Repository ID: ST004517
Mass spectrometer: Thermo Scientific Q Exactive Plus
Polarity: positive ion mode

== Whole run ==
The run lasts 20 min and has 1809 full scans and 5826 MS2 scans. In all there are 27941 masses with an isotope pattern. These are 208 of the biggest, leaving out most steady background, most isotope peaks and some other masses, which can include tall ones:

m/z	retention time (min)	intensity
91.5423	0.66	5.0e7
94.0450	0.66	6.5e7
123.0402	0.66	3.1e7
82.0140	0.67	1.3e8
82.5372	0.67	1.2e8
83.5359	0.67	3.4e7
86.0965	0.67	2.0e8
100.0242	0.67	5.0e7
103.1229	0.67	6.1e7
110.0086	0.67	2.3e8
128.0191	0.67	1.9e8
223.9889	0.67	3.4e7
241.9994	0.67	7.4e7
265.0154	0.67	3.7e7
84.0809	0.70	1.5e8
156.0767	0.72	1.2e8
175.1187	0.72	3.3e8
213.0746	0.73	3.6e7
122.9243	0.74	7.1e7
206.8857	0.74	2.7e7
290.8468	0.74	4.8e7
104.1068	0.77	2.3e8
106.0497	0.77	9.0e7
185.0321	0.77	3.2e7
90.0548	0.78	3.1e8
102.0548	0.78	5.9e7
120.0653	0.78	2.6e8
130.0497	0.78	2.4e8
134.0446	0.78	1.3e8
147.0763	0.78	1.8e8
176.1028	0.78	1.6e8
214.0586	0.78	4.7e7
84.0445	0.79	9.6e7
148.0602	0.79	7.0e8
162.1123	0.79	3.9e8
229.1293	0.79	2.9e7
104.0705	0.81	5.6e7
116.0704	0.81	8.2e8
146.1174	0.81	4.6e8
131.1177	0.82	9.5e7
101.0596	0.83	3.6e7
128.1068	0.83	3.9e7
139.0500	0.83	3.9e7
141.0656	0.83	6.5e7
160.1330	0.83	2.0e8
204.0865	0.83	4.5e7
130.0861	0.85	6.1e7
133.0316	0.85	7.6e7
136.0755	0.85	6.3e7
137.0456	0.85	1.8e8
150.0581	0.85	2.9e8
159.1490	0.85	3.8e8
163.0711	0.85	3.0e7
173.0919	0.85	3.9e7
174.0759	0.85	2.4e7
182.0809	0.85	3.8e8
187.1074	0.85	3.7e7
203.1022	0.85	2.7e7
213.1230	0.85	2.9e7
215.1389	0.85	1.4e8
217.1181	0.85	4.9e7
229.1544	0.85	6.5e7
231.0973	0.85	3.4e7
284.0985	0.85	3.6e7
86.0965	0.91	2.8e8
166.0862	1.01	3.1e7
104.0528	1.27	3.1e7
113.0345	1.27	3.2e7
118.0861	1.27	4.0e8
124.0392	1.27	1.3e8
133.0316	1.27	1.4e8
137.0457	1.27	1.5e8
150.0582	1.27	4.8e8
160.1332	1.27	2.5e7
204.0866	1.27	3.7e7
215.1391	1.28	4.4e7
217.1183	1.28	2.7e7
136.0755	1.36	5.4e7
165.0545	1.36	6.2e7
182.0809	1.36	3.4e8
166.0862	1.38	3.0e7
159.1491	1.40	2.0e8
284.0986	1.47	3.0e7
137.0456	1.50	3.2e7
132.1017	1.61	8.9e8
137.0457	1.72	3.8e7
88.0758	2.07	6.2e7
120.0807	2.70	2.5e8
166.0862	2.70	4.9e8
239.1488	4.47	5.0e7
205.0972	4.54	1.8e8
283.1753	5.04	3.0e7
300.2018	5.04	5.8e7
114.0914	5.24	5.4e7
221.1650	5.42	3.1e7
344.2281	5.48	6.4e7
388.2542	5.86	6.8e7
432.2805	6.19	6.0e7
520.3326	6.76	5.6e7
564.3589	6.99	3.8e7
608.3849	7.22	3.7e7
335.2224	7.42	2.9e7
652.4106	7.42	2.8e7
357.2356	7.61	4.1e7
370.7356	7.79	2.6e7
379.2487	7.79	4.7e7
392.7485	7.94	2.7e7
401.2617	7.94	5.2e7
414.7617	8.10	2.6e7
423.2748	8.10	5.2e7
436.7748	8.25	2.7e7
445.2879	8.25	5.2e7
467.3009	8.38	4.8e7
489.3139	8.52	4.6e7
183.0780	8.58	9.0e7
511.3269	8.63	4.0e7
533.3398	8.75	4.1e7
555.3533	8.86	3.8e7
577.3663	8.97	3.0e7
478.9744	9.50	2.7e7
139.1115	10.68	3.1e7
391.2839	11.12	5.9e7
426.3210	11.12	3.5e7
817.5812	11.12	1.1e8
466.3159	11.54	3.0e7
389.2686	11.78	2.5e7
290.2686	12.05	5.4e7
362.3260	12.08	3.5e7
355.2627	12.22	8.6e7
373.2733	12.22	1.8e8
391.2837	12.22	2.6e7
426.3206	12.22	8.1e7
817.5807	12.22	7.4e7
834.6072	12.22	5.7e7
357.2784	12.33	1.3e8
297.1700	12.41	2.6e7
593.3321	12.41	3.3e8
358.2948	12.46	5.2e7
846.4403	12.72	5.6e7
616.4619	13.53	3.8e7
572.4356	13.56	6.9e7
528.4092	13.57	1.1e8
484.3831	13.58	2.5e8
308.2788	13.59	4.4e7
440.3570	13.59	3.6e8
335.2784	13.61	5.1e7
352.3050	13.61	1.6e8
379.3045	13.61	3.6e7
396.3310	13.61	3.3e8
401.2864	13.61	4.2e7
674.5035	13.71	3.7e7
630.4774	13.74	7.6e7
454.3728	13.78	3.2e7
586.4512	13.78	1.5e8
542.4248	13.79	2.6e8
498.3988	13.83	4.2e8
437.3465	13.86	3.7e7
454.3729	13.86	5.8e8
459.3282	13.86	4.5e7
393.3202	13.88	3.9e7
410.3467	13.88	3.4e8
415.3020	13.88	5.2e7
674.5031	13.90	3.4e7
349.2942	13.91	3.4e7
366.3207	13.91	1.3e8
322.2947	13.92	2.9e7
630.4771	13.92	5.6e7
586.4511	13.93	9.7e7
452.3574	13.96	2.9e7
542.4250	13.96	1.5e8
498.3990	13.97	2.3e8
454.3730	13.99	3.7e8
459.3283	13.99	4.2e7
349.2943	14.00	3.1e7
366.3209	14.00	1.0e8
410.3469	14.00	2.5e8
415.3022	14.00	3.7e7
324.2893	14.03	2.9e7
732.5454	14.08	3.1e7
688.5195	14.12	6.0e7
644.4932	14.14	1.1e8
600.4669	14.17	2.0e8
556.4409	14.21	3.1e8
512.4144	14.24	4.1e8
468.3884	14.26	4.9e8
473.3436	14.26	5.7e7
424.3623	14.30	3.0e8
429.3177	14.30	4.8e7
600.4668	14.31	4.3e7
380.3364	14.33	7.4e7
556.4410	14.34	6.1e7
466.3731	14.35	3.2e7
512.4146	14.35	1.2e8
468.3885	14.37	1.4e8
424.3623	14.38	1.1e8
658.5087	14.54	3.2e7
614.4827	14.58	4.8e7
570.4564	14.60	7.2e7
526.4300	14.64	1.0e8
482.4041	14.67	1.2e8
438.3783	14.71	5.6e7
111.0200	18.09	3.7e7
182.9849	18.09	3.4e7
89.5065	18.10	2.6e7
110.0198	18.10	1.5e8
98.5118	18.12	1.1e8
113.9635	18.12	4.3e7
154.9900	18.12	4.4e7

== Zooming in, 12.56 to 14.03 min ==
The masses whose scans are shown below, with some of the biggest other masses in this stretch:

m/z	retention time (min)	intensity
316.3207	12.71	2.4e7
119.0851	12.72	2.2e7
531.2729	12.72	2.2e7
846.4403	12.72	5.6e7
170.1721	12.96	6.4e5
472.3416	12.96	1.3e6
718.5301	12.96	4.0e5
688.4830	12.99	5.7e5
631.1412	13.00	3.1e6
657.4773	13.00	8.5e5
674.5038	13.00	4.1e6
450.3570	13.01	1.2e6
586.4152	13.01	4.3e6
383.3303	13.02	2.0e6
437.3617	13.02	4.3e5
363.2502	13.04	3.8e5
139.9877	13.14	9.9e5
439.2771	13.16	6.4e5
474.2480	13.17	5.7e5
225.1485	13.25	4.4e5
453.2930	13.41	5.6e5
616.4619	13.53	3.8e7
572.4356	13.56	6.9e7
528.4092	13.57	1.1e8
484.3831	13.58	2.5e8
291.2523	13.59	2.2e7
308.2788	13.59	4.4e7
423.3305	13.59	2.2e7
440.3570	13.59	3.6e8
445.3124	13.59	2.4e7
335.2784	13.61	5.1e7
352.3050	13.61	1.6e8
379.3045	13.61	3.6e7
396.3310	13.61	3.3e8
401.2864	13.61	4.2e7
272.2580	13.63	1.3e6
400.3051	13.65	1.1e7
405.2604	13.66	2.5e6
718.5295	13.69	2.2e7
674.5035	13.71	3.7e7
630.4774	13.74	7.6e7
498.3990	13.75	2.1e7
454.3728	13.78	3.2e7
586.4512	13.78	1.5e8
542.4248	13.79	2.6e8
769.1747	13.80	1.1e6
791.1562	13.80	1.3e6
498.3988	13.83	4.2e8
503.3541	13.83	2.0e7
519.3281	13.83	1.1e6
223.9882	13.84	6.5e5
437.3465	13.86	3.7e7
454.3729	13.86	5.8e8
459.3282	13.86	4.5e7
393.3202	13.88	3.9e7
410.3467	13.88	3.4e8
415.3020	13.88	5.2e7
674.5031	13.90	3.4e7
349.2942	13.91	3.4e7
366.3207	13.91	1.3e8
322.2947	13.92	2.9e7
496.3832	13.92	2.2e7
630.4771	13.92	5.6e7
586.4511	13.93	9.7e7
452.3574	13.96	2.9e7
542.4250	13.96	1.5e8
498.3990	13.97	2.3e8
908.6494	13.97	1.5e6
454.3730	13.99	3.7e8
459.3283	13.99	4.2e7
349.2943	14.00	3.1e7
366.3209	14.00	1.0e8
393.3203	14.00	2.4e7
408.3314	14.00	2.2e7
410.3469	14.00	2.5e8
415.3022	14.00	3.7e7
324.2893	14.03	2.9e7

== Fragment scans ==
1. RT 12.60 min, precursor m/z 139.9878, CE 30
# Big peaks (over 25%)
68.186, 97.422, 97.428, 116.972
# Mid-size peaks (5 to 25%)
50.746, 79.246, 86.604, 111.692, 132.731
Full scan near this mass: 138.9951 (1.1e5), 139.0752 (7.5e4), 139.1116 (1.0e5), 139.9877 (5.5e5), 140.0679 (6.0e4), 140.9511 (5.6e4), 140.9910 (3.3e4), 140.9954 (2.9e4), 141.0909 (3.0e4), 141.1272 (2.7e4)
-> Likely inorganic or metal-containing ion. A better scan would help confirm this.

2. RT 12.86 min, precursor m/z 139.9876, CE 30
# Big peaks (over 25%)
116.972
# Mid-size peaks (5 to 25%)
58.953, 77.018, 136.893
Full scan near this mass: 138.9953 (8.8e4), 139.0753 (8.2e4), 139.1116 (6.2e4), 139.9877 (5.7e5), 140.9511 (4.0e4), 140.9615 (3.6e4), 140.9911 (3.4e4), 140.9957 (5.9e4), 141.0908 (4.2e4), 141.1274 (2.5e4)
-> Likely inorganic or metal-containing ion.

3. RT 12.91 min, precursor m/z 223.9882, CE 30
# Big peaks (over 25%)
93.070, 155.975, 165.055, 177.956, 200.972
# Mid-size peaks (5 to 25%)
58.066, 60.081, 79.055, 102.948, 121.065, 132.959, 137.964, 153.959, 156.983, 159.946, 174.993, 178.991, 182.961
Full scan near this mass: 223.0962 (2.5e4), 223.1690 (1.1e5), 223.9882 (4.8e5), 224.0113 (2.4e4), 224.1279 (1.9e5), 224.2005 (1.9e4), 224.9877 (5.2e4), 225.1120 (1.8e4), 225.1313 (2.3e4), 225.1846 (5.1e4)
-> Likely inorganic or metal-containing ion.

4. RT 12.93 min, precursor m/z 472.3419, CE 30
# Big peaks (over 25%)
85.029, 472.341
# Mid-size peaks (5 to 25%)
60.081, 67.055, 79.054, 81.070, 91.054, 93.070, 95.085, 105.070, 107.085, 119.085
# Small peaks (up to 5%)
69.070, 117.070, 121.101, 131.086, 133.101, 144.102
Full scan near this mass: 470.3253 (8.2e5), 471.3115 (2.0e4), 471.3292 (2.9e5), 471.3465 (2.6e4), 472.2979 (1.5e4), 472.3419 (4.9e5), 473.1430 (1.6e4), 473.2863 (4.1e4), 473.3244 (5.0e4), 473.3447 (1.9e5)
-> The ion is C29H46NO4+. Likely class: Fatty Acyls.
Peak assignments: 60.081: C3H10N+; 67.055: C5H7+; 69.070: C5H9+; 79.054: C6H7+; 81.070: C6H9+; 85.029: C4H5O2+; 91.054: C7H7+; 93.070: C7H9+; 95.085: C7H11+; 105.070: C8H9+; 107.085: C8H11+; 117.070: C9H9+; 119.085: C9H11+; 121.101: C9H13+; 131.086: C10H11+; 144.102: C7H14NO2+; 472.341: C29H46NO4+ (precursor)

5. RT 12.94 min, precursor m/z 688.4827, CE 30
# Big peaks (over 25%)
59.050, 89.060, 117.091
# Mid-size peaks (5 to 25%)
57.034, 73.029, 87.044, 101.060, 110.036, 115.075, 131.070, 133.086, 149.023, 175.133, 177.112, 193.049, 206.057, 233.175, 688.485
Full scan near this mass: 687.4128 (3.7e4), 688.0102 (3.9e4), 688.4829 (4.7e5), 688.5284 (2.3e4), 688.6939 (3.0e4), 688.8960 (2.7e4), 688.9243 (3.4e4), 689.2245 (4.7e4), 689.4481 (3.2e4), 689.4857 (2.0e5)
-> Tentative composition C33H70NO13+.
Candidates for C33H66O13 [M+NH4]+, with the chance of each: CC(O)COC(C)COC(C)COC(C)COC(C)COC(C)COC(C)COC(C)COC(C)COC(C)COCCC(=O)O, p=40%; something else, p=60%
Peak assignments: 57.034: C3H5O+; 59.050: C3H7O+; 73.029: C3H5O2+; 87.044: C4H7O2+; 89.060: C4H9O2+; 101.060: C5H9O2+; 110.036: C6H6O2+•; 115.075: C6H11O2+; 117.091: C6H13O2+; 131.070: C6H11O3+; 149.023: C8H5O3+; 175.133: C9H19O3+; 177.112: C8H17O4+; 193.049: C10H9O4+; 233.175: C12H25O4+; 688.485: C33H70NO13+ (precursor)

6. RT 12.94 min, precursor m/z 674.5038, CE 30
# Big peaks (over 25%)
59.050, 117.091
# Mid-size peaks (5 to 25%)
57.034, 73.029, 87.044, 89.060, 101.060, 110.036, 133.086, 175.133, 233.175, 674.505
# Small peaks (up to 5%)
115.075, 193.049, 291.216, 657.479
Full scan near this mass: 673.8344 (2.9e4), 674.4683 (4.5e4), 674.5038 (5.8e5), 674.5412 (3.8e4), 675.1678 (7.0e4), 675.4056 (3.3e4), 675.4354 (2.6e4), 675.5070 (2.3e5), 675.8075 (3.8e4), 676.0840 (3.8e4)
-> [M+NH4]+ of C33H68O12, probably PPG (11), CC(O)COC(C)COC(C)COC(C)COC(C)COC(C)COC(C)COC(C)COC(C)COC(C)COC(C)CO. Likely class: Organooxygen compounds.
Candidates for C33H68O12 [M+NH4]+, with the chance of each: PPG (11), CC(O)COC(C)COC(C)COC(C)COC(C)COC(C)COC(C)COC(C)COC(C)COC(C)COC(C)CO, p=90%; something else, p=10%
Peak assignments: 57.034: C3H5O+; 59.050: C3H7O+; 73.029: C3H5O2+; 87.044: C4H7O2+; 89.060: C4H9O2+ from *COC(C)CO; 101.060: C5H9O2+; 115.075: C6H11O2+; 117.091: C6H13O2+; 175.133: C9H19O3+; 193.049: C10H9O4+; 233.175: C12H25O4+; 291.216: C15H31O5+; 657.479: C33H69O12+; 674.505: C33H72NO12+ (precursor)

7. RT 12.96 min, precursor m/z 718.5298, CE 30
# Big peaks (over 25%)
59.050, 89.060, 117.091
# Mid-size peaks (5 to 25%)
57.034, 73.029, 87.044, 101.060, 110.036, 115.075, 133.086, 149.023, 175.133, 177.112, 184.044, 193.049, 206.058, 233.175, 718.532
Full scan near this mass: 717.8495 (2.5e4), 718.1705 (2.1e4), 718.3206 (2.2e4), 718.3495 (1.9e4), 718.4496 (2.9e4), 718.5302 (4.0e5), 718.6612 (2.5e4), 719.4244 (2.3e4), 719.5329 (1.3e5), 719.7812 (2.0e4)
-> Tentative composition C35H76NO13+.
Peak assignments: 57.034: C3H5O+; 59.050: C3H7O+; 73.029: C3H5O2+; 87.044: C4H7O2+; 89.060: C4H9O2+; 101.060: C5H9O2+; 110.036: C6H6O2+•; 115.075: C6H11O2+; 117.091: C6H13O2+; 149.023: C8H5O3+; 175.133: C9H19O3+; 177.112: C8H17O4+; 184.044: C4H10NO7+; 193.049: C10H9O4+; 233.175: C12H25O4+; 718.532: C35H76NO13+ (precursor)

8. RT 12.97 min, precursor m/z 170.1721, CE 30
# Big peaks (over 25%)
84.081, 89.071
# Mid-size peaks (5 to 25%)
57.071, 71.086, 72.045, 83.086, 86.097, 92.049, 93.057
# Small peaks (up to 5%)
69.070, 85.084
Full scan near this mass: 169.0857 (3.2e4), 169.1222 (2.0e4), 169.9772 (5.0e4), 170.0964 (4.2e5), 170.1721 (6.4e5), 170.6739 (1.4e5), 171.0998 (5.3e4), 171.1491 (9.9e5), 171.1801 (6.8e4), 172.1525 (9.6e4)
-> Unassigned.

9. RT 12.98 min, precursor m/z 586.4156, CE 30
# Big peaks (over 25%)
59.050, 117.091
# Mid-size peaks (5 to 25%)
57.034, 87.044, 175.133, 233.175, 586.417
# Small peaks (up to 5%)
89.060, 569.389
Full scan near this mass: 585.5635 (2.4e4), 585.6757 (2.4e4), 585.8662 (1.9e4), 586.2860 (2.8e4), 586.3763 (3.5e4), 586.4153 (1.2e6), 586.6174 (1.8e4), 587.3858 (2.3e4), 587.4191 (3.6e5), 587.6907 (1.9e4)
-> Ion C28H60NO11+, likely [M+NH4]+ of C28H56O11; structure open. Likely class: Organooxygen compounds.
Peak assignments: 57.034: C3H5O+; 59.050: C3H7O+; 87.044: C4H7O2+; 89.060: C4H9O2+; 117.091: C6H13O2+; 175.133: C9H19O3+; 233.175: C12H25O4+; 569.389: C28H57O11+; 586.417: C28H60NO11+ (precursor)

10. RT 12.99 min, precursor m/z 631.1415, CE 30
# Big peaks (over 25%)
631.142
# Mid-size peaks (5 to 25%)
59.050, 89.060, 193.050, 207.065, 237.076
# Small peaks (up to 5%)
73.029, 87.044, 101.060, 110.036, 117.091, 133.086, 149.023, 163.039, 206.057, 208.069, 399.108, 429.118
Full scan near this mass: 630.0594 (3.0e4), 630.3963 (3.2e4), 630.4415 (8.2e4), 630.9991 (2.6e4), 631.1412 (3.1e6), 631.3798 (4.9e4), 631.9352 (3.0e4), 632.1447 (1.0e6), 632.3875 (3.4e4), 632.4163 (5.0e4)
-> Ion C31H28NaO13+, likely [M+Na]+ of C31H28O13; structure open. Another ion of the same compound would help confirm this.
Peak assignments: 59.050: C3H7O+; 73.029: C3H5O2+; 87.044: C4H7O2+; 89.060: C4H9O2+; 101.060: C5H9O2+; 110.036: C6H6O2+•; 117.091: C6H13O2+; 149.023: C8H5O3+; 163.039: C9H7O3+; 193.050: C10H9O4+; 207.065: C11H11O4+; 237.076: C12H13O5+; 399.108: C21H19O8+; 429.118: C22H21O9+; 631.142: C31H28NaO13+ (precursor)

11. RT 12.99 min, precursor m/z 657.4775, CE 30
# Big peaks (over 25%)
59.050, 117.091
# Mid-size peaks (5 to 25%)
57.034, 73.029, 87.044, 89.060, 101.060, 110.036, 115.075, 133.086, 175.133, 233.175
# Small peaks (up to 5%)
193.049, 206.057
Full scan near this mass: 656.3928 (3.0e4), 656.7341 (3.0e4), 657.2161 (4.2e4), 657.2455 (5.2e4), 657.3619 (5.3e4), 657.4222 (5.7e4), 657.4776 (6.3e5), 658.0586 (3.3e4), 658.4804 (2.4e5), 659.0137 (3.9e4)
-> Appears at about the same time as scan 6, and the two masses fit one molecule, C33H68O12, as [M+NH4]+ there and [M+H]+ here. [M+H]+ of C33H68O12, probably PPG (11), CC(O)COC(C)COC(C)COC(C)COC(C)COC(C)COC(C)COC(C)COC(C)COC(C)COC(C)CO.
Candidates for C33H68O12 [M+H]+, with the chance of each: PPG (11), CC(O)COC(C)COC(C)COC(C)COC(C)COC(C)COC(C)COC(C)COC(C)COC(C)COC(C)CO, p=87%; something else, p=13%
Peak assignments: 57.034: C3H5O+; 59.050: C3H7O+; 73.029: C3H5O2+; 87.044: C4H7O2+; 89.060: C4H9O2+ from *COC(C)CO; 101.060: C5H9O2+; 115.075: C6H11O2+; 117.091: C6H13O2+; 175.133: C9H19O3+; 193.049: C10H9O4+; 233.175: C12H25O4+

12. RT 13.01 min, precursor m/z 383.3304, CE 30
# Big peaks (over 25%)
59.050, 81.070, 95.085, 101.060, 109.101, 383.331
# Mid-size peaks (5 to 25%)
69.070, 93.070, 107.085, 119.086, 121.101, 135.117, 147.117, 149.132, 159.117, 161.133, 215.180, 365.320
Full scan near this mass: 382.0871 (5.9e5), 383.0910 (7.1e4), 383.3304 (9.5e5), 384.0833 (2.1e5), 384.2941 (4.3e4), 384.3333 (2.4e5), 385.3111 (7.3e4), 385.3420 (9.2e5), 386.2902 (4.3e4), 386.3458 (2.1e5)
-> The ion is C27H43O+. Likely class: Steroids and steroid derivatives.
Candidates, with the chance of each: 25-epoxycholesterol, CC(CCC1OC1(C)C)C1CCC2C3CC=C4CC(O)CCC4(C)C3CCC12C as [M+H-H2O]+, p=10%; 24S,25-dihydroxycholesterol, CC(CCC(O)C(C)(C)O)C1CCC2C3CC=C4CC(O)CCC4(C)C3CCC12C as [M+H-2H2O]+, p=7%; 24-oxocholesterol (LMST01010133), CC(C)C(=O)CCC(C)C1CCC2C3CC=C4CC(O)CCC4(C)C3CCC12C as [M+H-H2O]+, p=4%; CC(CC(O)CC(C)(C)O)C1CCC2C3CC=C4CC(O)CCC4(C)C3CCC12C as [M+H-2H2O]+, p=4%; CC(C)=CCC(O)C(C)C1CCC2C3CC=C4CC(O)CCC4(C)C3CCC12C as [M+H-H2O]+, p=4%; something else, p=71%
Peak assignments: 59.050: C3H7O+; 69.070: C5H9+; 81.070: C6H9+; 93.070: C7H9+; 95.085: C7H11+; 107.085: C8H11+; 109.101: C8H13+; 119.086: C9H11+; 121.101: C9H13+; 135.117: C10H15+; 147.117: C11H15+; 149.132: C11H17+; 159.117: C12H15+; 161.133: C12H17+; 215.180: C16H23+; 365.320: C27H41+; 383.331: C27H43O+ (precursor)

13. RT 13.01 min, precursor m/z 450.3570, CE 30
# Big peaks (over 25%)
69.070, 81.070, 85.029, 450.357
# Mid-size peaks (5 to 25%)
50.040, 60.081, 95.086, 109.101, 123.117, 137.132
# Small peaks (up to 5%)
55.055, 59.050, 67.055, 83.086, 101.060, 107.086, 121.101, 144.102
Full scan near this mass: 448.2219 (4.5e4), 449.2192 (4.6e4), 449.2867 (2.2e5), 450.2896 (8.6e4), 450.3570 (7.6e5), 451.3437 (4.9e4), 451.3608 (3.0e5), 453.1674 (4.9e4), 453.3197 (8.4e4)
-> The ion is C27H48NO4+.
Peak assignments: 55.055: C4H7+; 59.050: C3H7O+; 60.081: C3H10N+; 67.055: C5H7+; 69.070: C5H9+; 81.070: C6H9+; 83.086: C6H11+; 85.029: C4H5O2+; 95.086: C7H11+; 101.060: C5H9O2+; 107.086: C8H11+; 109.101: C8H13+; 121.101: C9H13+; 123.117: C9H15+; 137.132: C10H17+; 144.102: C7H14NO2+; 450.357: C27H48NO4+ (precursor)

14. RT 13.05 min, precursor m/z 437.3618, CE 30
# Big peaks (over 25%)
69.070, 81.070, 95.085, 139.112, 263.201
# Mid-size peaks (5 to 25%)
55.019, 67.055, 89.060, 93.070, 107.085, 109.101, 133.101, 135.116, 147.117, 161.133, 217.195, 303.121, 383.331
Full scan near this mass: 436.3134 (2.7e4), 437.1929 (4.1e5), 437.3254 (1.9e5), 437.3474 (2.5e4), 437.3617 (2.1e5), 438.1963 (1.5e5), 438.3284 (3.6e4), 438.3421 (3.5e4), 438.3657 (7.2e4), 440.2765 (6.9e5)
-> Tentative composition C27H49O4+. Another ion of the same compound would help confirm this. The spectrum may be mixed.
Peak assignments: 55.019: C3H3O+; 67.055: C5H7+; 69.070: C5H9+; 81.070: C6H9+; 93.070: C7H9+; 95.085: C7H11+; 107.085: C8H11+; 109.101: C8H13+; 135.116: C10H15+; 139.112: C9H15O+; 147.117: C11H15+; 161.133: C12H17+; 217.195: C16H25+; 263.201: C17H27O2+; 383.331: C27H43O+

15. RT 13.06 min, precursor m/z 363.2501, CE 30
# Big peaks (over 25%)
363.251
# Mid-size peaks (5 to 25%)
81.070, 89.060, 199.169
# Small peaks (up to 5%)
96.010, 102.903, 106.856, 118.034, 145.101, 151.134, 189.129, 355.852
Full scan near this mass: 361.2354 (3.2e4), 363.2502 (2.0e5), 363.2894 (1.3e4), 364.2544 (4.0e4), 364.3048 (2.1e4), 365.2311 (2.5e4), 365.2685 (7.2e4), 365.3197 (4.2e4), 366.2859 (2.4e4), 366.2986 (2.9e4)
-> Tentative composition C20H36NaO4+. Another ion of the same compound would help confirm this.
Peak assignments: 81.070: C6H9+; 145.101: C11H13+; 199.169: C12H23O2+; 363.251: C20H36NaO4+ (precursor)

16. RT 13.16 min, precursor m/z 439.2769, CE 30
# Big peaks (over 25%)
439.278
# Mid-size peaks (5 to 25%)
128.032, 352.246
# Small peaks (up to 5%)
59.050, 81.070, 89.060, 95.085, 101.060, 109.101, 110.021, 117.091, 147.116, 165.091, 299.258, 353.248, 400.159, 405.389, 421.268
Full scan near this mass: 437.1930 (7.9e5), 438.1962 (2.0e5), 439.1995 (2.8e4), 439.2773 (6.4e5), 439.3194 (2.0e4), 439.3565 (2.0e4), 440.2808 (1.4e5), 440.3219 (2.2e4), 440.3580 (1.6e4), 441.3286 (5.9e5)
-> Tentative composition C21H40N2NaO6+.
Peak assignments: 59.050: C3H7O+; 81.070: C6H9+; 95.085: C7H11+; 101.060: C5H9O2+; 109.101: C8H13+; 110.021: C3H5NNaO2+; 117.091: C6H13O2+; 128.032: C3H7NNaO3+; 147.116: C11H15+; 165.091: C10H13O2+; 299.258: C18H35O3+; 352.246: C18H35NNaO4+; 421.268: C21H38N2NaO5+; 439.278: C21H40N2NaO6+ (precursor)

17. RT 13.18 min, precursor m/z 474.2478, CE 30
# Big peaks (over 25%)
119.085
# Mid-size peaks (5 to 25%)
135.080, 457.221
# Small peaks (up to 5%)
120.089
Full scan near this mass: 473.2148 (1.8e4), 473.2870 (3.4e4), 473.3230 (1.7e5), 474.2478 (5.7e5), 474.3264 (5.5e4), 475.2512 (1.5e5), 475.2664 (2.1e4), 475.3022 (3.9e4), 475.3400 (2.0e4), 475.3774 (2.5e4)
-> Ion C26H36NO7+, likely [M+NH4]+ of C26H32O7; structure open.
Candidates for C26H32O7 [M+NH4]+, with the chance of each: CC(=O)OCC(O)C1OC(c2ccc(C)c(C)c2)OC2COC(c3ccc(C)c(C)c3)OC21 (in silico), p=14%; something else, p=86%
Peak assignments: 119.085: C9H11+; 135.080: C9H11O+; 457.221: C26H33O7+

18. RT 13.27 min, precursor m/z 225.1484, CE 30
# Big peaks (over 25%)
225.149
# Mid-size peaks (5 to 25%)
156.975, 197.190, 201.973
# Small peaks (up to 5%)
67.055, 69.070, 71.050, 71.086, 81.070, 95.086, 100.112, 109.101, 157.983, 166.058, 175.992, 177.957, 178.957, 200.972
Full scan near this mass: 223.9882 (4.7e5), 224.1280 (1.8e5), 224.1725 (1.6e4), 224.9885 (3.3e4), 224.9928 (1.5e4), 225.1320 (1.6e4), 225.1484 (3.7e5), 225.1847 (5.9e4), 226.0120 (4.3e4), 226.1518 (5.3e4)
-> Tentative composition C13H21O3+.

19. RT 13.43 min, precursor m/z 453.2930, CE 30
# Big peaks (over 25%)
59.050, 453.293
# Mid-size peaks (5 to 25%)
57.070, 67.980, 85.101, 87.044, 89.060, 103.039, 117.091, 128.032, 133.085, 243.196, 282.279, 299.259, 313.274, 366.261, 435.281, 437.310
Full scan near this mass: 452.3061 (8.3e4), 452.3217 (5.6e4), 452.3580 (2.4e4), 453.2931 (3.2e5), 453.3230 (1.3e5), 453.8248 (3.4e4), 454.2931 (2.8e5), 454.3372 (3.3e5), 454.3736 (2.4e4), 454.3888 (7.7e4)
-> Precursor loses H2O to 435.281. Small ions: 117.091 C6H13O2+, 103.039 C4H7O3+, 89.060 C4H9O2+, 87.044 C4H7O2+, 85.101 C6H13+, 59.050 C3H7O+, 57.070 C4H9+.

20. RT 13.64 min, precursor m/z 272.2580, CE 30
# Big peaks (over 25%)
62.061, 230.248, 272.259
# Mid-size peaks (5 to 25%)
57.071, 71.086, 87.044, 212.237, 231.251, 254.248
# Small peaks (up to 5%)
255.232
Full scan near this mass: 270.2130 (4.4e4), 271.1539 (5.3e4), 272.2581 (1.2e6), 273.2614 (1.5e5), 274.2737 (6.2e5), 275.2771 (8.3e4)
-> Likely Myristoyl Ethanolamide, CCCCCCCCCCCCCC(=O)NCCO or a close isomer (C16H33NO2, [M+H]+). Likely class: Organonitrogen compounds.
Candidates for C16H33NO2 [M+H]+, with the chance of each: Myristoyl Ethanolamide, CCCCCCCCCCCCCC(=O)NCCO, p=47%; something else, p=53%
Peak assignments: 57.071: C4H9+; 62.061: C2H8NO+; 71.086: C5H11+; 87.044: C4H7O2+; 212.237: C14H30N+; 230.248: C14H32NO+; 254.248: C16H32NO+; 255.232: C16H31O2+; 272.259: C16H34NO2+ (precursor)

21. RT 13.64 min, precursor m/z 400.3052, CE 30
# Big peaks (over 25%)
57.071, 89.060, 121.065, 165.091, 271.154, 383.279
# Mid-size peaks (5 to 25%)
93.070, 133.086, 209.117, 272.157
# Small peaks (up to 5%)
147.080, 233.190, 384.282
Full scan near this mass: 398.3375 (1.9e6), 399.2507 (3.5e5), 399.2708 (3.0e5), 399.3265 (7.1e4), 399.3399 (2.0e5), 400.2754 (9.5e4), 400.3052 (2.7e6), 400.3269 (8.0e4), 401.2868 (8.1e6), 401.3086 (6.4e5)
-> [M+NH4]+ of C22H38O5; best candidate, uncertain: Triton X-45(n=4), CC(C)(C)CC(C)(C)c1ccc(OCCOCCOCCOCCO)cc1. Likely class: Benzene and substituted derivatives.
Candidates for C22H38O5 [M+NH4]+, with the chance of each: Triton X-45(n=4), CC(C)(C)CC(C)(C)c1ccc(OCCOCCOCCOCCO)cc1, p=68%; CCCCCC(C)(C)c1ccc(OCCOCCOCCOCCO)cc1, p=3%; something else, p=29%
Peak assignments: 57.071: C4H9+; 93.070: C7H9+; 121.065: C8H9O+; 147.080: C10H11O+; 165.091: C10H13O2+; 209.117: C12H17O3+; 271.154: C14H23O5+; 383.279: C22H39O5+

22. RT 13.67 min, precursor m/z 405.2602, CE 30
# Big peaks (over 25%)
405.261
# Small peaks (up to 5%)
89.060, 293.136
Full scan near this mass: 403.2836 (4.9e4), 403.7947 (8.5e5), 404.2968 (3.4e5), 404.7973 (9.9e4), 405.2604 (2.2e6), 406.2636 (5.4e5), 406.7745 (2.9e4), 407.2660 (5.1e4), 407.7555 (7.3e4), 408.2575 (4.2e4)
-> Appears at about the same time as scan 21, and together they fit one molecule, C22H38O5, as [M+NH4]+ there and [M+Na]+ here. That would make the ion C22H38NaO5+.
Candidates for C22H38O5 [M+Na]+, with the chance of each: Triton X-45(n=4), CC(C)(C)CC(C)(C)c1ccc(OCCOCCOCCOCCO)cc1, p=17%; something else, p=83%
Peak assignments: 293.136: C14H22NaO5+; 405.261: C22H38NaO5+ (precursor)

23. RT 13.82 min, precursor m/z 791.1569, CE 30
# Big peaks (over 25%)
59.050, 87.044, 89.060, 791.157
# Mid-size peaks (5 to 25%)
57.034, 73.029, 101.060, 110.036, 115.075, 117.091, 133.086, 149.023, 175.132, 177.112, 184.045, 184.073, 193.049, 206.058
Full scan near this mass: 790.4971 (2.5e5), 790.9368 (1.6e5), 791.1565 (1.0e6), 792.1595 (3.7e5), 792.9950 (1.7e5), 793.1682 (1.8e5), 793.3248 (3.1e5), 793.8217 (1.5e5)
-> [M+Na]+ of C40H32O16; best candidate, uncertain: O=C1OCCOC(=O)c2ccc(cc2)C(=O)OCCOC(=O)c2ccc(cc2)C(=O)OCCOC(=O)c2ccc(cc2)C(=O)OCCOC(=O)c2ccc1cc2. Another ion of the same compound would help confirm this.
Peak assignments: 57.034: C3H5O+; 59.050: C3H7O+; 73.029: C3H5O2+; 87.044: C4H7O2+; 89.060: C4H9O2+; 101.060: C5H9O2+; 110.036: C6H6O2+•; 115.075: C6H11O2+; 117.091: C6H13O2+; 149.023: C8H5O3+; 177.112: C8H17O4+; 193.049: C10H9O4+; 791.157: C40H32NaO16+ (precursor)

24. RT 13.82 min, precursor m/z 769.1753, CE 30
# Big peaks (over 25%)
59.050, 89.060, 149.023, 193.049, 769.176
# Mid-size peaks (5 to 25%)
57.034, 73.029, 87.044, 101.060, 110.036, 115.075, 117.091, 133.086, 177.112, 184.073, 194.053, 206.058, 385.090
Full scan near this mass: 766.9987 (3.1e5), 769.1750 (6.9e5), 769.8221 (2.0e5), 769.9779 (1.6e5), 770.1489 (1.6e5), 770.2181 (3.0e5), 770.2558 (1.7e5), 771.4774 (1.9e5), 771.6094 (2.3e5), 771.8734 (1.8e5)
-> Comes out with scan 23, and the two masses fit one molecule, C40H32O16, as [M+Na]+ there and [M+H]+ here. So this ion is probably C40H33O16+.
Candidates for C40H32O16 [M+H]+, with the chance of each: O=C1OCCOC(=O)c2ccc(cc2)C(=O)OCCOC(=O)c2ccc(cc2)C(=O)OCCOC(=O)c2ccc(cc2)C(=O)OCCOC(=O)c2ccc1cc2, p=22%; something else, p=78%
Peak assignments: 57.034: C3H5O+; 59.050: C3H7O+; 73.029: C3H5O2+; 87.044: C4H7O2+; 89.060: C4H9O2+; 101.060: C5H9O2+; 110.036: C6H6O2+•; 115.075: C6H11O2+; 117.091: C6H13O2+; 149.023: C8H5O3+; 177.112: C8H17O4+; 193.049: C10H9O4+; 385.090: C20H17O8+; 769.176: C40H33O16+ (precursor)

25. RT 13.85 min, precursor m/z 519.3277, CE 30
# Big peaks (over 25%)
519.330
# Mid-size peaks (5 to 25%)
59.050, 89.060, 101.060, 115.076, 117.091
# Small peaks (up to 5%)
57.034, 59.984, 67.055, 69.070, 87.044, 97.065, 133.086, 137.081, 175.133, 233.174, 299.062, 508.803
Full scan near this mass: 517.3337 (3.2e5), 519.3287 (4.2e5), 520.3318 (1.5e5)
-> Small ions: 137.081 C5H13O4+, 117.091 C6H13O2+, 115.076 C6H11O2+, 101.060 C5H9O2+, 97.065 C6H9O+, 89.060 C4H9O2+, 87.044 C4H7O2+, 69.070 C5H9+, 67.055 C5H7+, 59.050 C3H7O+, 57.034 C3H5O+.

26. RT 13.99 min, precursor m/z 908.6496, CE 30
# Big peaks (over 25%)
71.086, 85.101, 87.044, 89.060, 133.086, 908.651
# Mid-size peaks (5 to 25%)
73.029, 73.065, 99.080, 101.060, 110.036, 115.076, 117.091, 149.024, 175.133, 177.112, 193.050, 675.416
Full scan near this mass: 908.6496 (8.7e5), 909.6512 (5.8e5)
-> [M+NH4]+ of C44H90O17; a weak lead is CCCCCCCCCCCCOCCOCCOCCOCCOCCOCCOCCOCCOCCOCCOCCOCCOCCOCCOCCOCCO or something close to it.
Candidates for C44H90O17 [M+NH4]+, with the chance of each: CCCCCCCCCCCCOCCOCCOCCOCCOCCOCCOCCOCCOCCOCCOCCOCCOCCOCCOCCOCCO, p=25%; something else, p=75%
Peak assignments: 71.086: C5H11+; 73.029: C3H5O2+; 73.065: C4H9O+; 85.101: C6H13+; 87.044: C4H7O2+; 89.060: C4H9O2+; 99.080: C6H11O+; 101.060: C5H9O2+; 110.036: C6H6O2+•; 115.076: C6H11O2+; 117.091: C6H13O2+; 149.024: C8H5O3+; 175.133: C9H19O3+; 177.112: C8H17O4+; 193.050: C10H9O4+; 908.651: C44H94NO17+ (precursor)

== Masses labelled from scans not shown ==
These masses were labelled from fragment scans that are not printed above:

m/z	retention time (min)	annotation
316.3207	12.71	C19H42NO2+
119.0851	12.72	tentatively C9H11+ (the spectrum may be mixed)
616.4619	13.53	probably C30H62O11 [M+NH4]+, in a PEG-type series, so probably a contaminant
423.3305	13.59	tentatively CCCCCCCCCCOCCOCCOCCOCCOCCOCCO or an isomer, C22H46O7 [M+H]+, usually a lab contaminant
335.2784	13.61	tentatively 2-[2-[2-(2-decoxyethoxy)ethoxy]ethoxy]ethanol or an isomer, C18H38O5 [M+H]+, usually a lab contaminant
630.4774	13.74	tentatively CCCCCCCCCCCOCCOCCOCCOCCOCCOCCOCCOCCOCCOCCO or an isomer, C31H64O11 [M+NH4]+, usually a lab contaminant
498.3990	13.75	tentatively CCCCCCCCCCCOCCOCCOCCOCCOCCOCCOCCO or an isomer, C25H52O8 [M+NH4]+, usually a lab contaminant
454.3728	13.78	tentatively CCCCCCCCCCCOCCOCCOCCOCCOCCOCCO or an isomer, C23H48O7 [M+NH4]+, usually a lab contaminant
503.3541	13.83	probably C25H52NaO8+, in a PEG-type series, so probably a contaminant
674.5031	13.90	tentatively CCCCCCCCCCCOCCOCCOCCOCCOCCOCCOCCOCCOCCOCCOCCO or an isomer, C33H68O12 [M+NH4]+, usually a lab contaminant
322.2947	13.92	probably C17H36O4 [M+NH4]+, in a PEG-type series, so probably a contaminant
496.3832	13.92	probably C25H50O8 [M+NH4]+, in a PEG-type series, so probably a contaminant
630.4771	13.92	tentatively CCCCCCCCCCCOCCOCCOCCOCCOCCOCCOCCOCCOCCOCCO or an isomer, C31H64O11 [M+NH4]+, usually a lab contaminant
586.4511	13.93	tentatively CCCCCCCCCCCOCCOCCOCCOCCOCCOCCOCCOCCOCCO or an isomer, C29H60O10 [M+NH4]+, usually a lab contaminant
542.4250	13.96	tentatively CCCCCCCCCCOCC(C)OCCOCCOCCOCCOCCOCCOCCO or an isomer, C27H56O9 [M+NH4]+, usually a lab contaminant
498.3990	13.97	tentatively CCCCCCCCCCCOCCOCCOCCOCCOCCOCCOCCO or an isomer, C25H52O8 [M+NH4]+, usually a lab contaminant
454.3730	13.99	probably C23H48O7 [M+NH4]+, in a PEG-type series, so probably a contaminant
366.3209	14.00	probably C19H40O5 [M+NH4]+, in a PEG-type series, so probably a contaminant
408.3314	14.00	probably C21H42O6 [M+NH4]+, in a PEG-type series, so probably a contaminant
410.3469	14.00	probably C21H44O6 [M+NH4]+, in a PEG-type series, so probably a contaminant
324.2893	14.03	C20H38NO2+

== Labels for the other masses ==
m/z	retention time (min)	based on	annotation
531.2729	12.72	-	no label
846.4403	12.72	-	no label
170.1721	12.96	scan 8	no label
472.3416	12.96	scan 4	C29H46NO4+
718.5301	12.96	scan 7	tentatively C35H76NO13+
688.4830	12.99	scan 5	tentatively C33H70NO13+
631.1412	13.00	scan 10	probably C31H28O13 [M+Na]+
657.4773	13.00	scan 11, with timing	probably [M+H]+ of the molecule that gives 674.5038 (likely PPG (11)), usually a lab contaminant
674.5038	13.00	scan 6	likely PPG (11), C33H68O12 [M+NH4]+, usually a lab contaminant
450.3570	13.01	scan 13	C27H48NO4+
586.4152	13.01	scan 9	probably C28H56O11 [M+NH4]+, in a PEG-type series, so probably a contaminant
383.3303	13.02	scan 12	C27H43O+
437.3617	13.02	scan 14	tentatively C27H49O4+ (the spectrum may be mixed)
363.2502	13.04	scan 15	tentatively C20H36NaO4+
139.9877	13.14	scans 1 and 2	probably an inorganic or metal-containing ion
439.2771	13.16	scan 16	tentatively C21H40N2NaO6+
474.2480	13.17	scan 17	probably C26H32O7 [M+NH4]+
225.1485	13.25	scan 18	tentatively C13H21O3+
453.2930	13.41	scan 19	no label
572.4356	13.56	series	likely a PEG-type polymer or detergent, in a series with steps of C2H4O
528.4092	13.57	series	likely a PEG-type polymer or detergent, in a series with steps of C2H4O
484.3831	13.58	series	likely a PEG-type polymer or detergent, in a series with steps of C2H4O
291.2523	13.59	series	likely a PEG-type polymer or detergent, in a series with steps of C2H4O
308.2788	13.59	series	likely a PEG-type polymer or detergent, in a series with steps of C2H4O
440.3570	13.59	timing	probably [M+NH4]+ of the molecule that gives 423.3305 (tentatively CCCCCCCCCCOCCOCCOCCOCCOCCOCCO or an isomer), usually a lab contaminant
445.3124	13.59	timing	probably [M+Na]+ of the molecule that gives 423.3305 (tentatively CCCCCCCCCCOCCOCCOCCOCCOCCOCCO or an isomer), usually a lab contaminant
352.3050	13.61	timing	probably [M+NH4]+ of the molecule that gives 335.2784 (C18H38O5), usually a lab contaminant
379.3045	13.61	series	likely a PEG-type polymer or detergent, in a series with steps of C2H4O
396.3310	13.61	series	likely a PEG-type polymer or detergent, in a series with steps of C2H4O
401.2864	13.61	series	likely a PEG-type polymer or detergent, in a series with steps of C2H4O
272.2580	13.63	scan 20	likely Myristoyl Ethanolamide or an isomer, C16H33NO2 [M+H]+
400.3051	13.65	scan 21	tentatively Triton X-45(n=4), C22H38O5 [M+NH4]+, usually a lab contaminant
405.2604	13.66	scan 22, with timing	probably [M+Na]+ of the molecule that gives 400.3051 (tentatively Triton X-45(n=4)), usually a lab contaminant
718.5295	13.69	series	likely a PEG-type polymer or detergent, in a series with steps of C2H4O
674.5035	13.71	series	likely a PEG-type polymer or detergent, in a series with steps of C2H4O
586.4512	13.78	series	likely a PEG-type polymer or detergent, in a series with steps of C2H4O
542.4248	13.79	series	likely a PEG-type polymer or detergent, in a series with steps of C2H4O
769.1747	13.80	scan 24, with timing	probably [M+H]+ of the molecule that gives 791.1562 (C40H32O16), usually a lab contaminant
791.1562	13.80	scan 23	tentatively O=C1OCCOC(=O)c2ccc(cc2)C(=O)OCCOC(=O)c2ccc(cc2)C(=O)OCCOC(=O)c2ccc(cc2)C(=O)OCCOC(=O)c2ccc1cc2, C40H32O16 [M+Na]+, usually a lab contaminant
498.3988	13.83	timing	probably [M+NH4]+ of the molecule that gives 503.3541 (C25H52O8), in a PEG-type series, so probably a contaminant
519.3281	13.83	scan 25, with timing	probably [M+K]+ of the molecule that gives 503.3541 (C25H52O8), in a PEG-type series, so probably a contaminant
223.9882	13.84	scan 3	probably an inorganic or metal-containing ion
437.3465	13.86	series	likely a PEG-type polymer or detergent, in a series with steps of C2H4O
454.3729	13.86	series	likely a PEG-type polymer or detergent, in a series with steps of C2H4O
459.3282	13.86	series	likely a PEG-type polymer or detergent, in a series with steps of C2H4O
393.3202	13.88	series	likely a PEG-type polymer or detergent, in a series with steps of C2H4O
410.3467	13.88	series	likely a PEG-type polymer or detergent, in a series with steps of C2H4O
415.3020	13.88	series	likely a PEG-type polymer or detergent, in a series with steps of C2H4O
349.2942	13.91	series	likely a PEG-type polymer or detergent, in a series with steps of C2H4O
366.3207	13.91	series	likely a PEG-type polymer or detergent, in a series with steps of C2H4O
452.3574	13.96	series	likely a PEG-type polymer or detergent, in a series with steps of C2H4O
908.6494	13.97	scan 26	tentatively CCCCCCCCCCCCOCCOCCOCCOCCOCCOCCOCCOCCOCCOCCOCCOCCOCCOCCOCCOCCO or an isomer, C44H90O17 [M+NH4]+, usually a lab contaminant
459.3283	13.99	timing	probably [M+Na]+ of the molecule that gives 454.3730 (C23H48O7), in a PEG-type series, so probably a contaminant
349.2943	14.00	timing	probably [M+H]+ of the molecule that gives 366.3209 (C19H40O5), in a PEG-type series, so probably a contaminant
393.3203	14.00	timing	probably [M+H]+ of the molecule that gives 410.3469 (C21H44O6), in a PEG-type series, so probably a contaminant
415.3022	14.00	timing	probably [M+Na]+ of the molecule that gives 410.3469 (C21H44O6), in a PEG-type series, so probably a contaminant

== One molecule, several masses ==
- At 13.00 min, 2 masses probably come from one molecule, likely PPG (11) (C33H68O12), usually a lab contaminant: 674.5038 [M+NH4]+ and 657.4773 [M+H]+.
- At 13.59 min, 3 masses probably come from one molecule, tentatively CCCCCCCCCCOCCOCCOCCOCCOCCOCCO or an isomer (C22H46O7), usually a lab contaminant: 423.3305 [M+H]+, 445.3124 [M+Na]+ and 440.3570 [M+NH4]+.
- At 13.61 min, 2 masses probably come from one molecule, tentatively 2-[2-[2-(2-decoxyethoxy)ethoxy]ethoxy]ethanol or an isomer (C18H38O5), usually a lab contaminant: 335.2784 [M+H]+ and 352.3050 [M+NH4]+.
- At 13.65 min, 2 masses probably come from one molecule, tentatively Triton X-45(n=4) (C22H38O5), usually a lab contaminant: 400.3051 [M+NH4]+ and 405.2604 [M+Na]+.
- At 13.80 min, 2 masses probably come from one molecule, tentatively O=C1OCCOC(=O)c2ccc(cc2)C(=O)OCCOC(=O)c2ccc(cc2)C(=O)OCCOC(=O)c2ccc(cc2)C(=O)OCCOC(=O)c2ccc1cc2 (C40H32O16), usually a lab contaminant: 791.1562 [M+Na]+ and 769.1747 [M+H]+.
- At 13.83 min, 3 masses probably come from one molecule, C25H52O8, in a PEG-type series, so probably a contaminant: 503.3541 [M+Na]+, 498.3988 [M+NH4]+ and 519.3281 [M+K]+.
- At 13.99 min, 2 masses probably come from one molecule, C23H48O7, in a PEG-type series, so probably a contaminant: 454.3730 [M+NH4]+ and 459.3283 [M+Na]+.
- At 14.00 min, 3 masses probably come from one molecule, C21H44O6, in a PEG-type series, so probably a contaminant: 410.3469 [M+NH4]+, 393.3203 [M+H]+ and 415.3022 [M+Na]+.
- At 14.00 min, 2 masses probably come from one molecule, C19H40O5, in a PEG-type series, so probably a contaminant: 366.3209 [M+NH4]+ and 349.2943 [M+H]+.